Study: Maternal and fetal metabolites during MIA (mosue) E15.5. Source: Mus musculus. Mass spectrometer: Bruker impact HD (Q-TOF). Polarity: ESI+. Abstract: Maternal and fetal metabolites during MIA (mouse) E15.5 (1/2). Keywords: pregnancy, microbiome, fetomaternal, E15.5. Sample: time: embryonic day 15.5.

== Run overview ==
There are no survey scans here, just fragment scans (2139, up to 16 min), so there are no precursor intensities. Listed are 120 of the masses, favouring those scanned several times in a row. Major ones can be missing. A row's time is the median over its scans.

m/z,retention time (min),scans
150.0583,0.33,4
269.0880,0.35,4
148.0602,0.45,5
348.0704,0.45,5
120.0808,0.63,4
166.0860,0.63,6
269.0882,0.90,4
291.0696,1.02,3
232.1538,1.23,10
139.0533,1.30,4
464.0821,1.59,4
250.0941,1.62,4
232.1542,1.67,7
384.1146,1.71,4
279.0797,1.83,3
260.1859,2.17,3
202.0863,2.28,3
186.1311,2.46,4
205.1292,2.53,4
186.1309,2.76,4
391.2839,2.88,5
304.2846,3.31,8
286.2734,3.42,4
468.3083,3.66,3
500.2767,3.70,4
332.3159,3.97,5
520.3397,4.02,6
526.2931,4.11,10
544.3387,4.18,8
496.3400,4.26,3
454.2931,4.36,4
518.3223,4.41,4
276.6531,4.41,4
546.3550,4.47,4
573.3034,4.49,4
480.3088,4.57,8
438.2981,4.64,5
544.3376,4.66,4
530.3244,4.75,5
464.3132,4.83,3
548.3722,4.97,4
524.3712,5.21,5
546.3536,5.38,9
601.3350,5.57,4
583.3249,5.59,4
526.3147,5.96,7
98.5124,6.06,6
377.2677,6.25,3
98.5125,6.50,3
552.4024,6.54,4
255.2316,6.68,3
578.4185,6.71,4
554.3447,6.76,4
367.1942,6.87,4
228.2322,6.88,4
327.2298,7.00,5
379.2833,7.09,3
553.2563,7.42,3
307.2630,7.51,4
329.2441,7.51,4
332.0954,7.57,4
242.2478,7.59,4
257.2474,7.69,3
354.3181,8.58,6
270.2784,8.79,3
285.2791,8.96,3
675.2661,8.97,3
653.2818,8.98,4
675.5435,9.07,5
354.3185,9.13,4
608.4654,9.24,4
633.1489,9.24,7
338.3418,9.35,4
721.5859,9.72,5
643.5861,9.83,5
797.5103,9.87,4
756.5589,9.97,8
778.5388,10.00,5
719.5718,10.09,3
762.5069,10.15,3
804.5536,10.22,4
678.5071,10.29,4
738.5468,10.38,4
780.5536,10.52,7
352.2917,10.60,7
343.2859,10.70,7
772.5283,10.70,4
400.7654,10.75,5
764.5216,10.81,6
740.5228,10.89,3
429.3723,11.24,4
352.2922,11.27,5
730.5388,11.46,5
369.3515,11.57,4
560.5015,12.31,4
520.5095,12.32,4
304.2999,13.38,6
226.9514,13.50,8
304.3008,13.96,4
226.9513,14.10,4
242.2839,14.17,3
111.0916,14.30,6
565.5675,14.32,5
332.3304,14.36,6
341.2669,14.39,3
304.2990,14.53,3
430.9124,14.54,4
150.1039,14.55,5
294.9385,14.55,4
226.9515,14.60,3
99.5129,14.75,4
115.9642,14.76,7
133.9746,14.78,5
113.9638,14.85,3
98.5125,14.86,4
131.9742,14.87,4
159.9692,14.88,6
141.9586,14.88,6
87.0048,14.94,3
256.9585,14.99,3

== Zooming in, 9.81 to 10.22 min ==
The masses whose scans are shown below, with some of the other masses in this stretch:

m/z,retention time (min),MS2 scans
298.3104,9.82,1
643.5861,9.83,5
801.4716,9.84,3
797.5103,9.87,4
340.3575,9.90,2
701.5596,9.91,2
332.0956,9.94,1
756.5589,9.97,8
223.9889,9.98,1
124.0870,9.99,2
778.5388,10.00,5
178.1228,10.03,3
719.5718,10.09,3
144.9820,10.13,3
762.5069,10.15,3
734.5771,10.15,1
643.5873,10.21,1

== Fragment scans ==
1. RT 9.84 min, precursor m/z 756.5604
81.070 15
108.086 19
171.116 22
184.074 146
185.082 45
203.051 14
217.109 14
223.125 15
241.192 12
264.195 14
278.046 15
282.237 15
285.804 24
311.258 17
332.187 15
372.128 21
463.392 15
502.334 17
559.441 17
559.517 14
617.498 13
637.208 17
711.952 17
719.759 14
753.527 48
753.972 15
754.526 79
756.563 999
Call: By mass alone: 171.116 C13H15+, 81.070 C6H9+.

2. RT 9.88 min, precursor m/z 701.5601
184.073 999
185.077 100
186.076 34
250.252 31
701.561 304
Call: [M+H]+ of SM 34:2;O2, C39H77N2O6P (rule-based lipid annotation).
Fragment ions:
- m/z 184.073 C5H15NO4P+
- m/z 701.561 C39H78N2O6P+ (precursor)

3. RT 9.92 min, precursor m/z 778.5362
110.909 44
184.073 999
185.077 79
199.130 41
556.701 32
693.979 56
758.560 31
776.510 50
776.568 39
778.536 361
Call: Fragments are those of a phosphatidylcholine. Mass fits PC 36:6, C44H76NO8P, as [M+H]+.
Fragment ions:
- m/z 184.073 C5H15NO4P+
- m/z 778.536 C44H77NO8P+ (precursor)

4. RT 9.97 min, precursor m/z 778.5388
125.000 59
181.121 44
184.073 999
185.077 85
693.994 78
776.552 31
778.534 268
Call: PC 36:6, C44H76NO8P, [M+H]+; phosphatidylcholine by its class-specific fragments.
Fragment ions:
- m/z 125.000 C2H6O4P+
- m/z 181.121 C11H17O2+
- m/z 184.073 C5H15NO4P+
- m/z 778.534 C44H77NO8P+ (precursor)

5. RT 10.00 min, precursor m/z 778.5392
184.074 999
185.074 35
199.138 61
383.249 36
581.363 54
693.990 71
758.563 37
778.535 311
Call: phosphatidylcholine; PC 36:6; C44H76NO8P; [M+H]+. Sum composition; the individual chains are not resolved.

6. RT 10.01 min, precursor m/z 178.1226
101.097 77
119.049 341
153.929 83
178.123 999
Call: Composition C11H16NO+; not identified further. (p = 0.95).
Fragment ions:
- m/z 119.049 C8H7O+ (C3H9N lost)
- m/z 178.123 C11H16NO+ (precursor)

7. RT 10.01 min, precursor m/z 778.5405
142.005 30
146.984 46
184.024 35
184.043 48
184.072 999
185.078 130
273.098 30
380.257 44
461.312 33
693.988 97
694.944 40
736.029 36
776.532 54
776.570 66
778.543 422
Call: C44H77NO8P+; most likely C44H76NO8P as [M+H]+. No structure assigned. (p = 0.82). Likely class: Glycerophospholipids.
Fragment ions:
- m/z 146.984 C4H4O4P+
- m/z 184.072 C5H15NO4P+
- m/z 778.543 C44H77NO8P+ (precursor)

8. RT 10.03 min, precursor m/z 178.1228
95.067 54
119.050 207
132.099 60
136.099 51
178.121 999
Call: Composition C11H16NO+; not identified further. A better scan would help confirm this.

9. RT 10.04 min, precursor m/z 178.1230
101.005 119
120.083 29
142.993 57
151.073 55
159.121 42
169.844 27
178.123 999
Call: Composition C11H16NO+; not identified further. A better scan would help confirm this.

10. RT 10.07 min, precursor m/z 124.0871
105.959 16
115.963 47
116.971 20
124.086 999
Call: Tentative composition C6H10N3+. A better scan would help confirm this.

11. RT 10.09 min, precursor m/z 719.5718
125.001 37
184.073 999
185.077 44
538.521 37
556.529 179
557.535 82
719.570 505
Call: Probably SM 34:1;O3, C39H79N2O7P, as [M+H]+. (p = 0.70).
Fragment ions:
- m/z 184.073 C5H15NO4P+
- m/z 556.529 C34H70NO4+ (C5H10NO3P lost)
- m/z 719.570 C39H80N2O7P+ (precursor)

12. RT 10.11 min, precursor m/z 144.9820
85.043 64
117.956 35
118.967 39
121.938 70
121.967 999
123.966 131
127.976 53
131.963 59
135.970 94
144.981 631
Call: Reads as inorganic or metal-containing ion. (p = 0.80)

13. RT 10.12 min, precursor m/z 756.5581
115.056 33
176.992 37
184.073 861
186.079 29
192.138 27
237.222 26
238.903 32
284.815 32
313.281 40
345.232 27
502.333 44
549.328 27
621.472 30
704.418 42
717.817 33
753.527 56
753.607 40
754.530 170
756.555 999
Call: C42H79NO8P+; most likely C42H78NO8P as [M+H]+. No structure assigned. A better scan would help confirm this. (p = 0.81).
Fragment ions:
- m/z 184.073 C5H15NO4P+
- m/z 756.555 C42H79NO8P+ (precursor)

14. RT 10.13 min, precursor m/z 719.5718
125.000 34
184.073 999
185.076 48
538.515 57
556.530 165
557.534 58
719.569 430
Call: Probably SM 34:1;O3, C39H79N2O7P, as [M+H]+. (p = 0.70).
Fragment ions:
- m/z 184.073 C5H15NO4P+
- m/z 538.515 C34H68NO3+ (C5H12NO4P lost)
- m/z 556.530 C34H70NO4+ (C5H10NO3P lost)
- m/z 719.569 C39H80N2O7P+ (precursor)

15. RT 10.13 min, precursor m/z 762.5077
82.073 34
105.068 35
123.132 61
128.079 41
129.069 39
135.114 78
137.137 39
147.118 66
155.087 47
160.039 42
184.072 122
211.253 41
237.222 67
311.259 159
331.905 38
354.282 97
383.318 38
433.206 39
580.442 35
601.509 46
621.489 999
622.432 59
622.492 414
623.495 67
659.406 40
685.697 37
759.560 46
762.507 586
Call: Composition C43H73NO8P+; not identified further. (p = 0.97). Likely class: Glycerophospholipids.
Fragment ions:
- m/z 160.039 C9H6NO2+
- m/z 184.072 C5H15NO4P+
- m/z 311.259 C19H35O3+
- m/z 621.489 C41H65O4+ (C2H8NO4P lost)
- m/z 659.406 C38H60O7P+ (C5H13NO lost)
- m/z 762.507 C43H73NO8P+ (precursor)

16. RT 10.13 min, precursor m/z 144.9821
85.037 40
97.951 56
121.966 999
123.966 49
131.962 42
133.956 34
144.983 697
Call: Reads as inorganic or metal-containing ion. (p = 0.80)

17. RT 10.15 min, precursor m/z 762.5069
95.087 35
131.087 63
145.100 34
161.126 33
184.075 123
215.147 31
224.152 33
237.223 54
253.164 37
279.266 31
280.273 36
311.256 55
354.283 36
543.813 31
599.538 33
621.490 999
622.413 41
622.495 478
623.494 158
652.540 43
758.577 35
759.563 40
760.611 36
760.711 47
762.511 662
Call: Level 4: C43H73NO8P+.
Fragment ions:
- m/z 184.075 C12H10NO+
- m/z 311.256 C19H35O3+
- m/z 762.511 C43H73NO8P+ (precursor)

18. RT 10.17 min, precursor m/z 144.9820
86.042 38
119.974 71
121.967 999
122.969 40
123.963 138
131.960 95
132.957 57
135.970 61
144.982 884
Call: Reads as inorganic or metal-containing ion. (p = 0.80)

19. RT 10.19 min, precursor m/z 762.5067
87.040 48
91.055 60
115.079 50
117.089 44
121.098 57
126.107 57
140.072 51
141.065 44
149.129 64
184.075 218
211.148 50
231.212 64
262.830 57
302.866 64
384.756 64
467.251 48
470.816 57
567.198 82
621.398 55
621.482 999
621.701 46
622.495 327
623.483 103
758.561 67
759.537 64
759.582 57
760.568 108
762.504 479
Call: Composition C43H73NO8P+; not identified further.

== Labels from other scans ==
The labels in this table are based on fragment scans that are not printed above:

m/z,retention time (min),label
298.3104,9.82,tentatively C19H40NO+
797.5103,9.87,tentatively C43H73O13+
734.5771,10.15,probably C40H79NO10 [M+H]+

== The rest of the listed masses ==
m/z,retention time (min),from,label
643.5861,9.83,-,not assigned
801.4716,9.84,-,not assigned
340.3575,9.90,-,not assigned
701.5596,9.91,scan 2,"SM 34:2;O2, C39H77N2O6P [M+H]+"
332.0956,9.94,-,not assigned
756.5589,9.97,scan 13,probably C42H78NO8P [M+H]+
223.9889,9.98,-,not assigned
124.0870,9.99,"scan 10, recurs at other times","tentatively C6H10N3+ (perhaps background, or a peak's tail)"
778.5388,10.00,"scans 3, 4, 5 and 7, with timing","PC 36:6, C44H76NO8P [M+H]+, though it may just be [M+Na]+ of the molecule that gives 756.5589 (C42H78NO8P)"
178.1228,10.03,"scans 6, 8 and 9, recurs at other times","C11H16NO+ (perhaps background, or a peak's tail)"
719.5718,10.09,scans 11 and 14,"likely SM 34:1;O3, C39H79N2O7P [M+H]+"
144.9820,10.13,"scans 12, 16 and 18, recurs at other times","probably an inorganic or metal-containing ion (perhaps background, or a peak's tail)"
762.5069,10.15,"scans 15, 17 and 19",C43H73NO8P+
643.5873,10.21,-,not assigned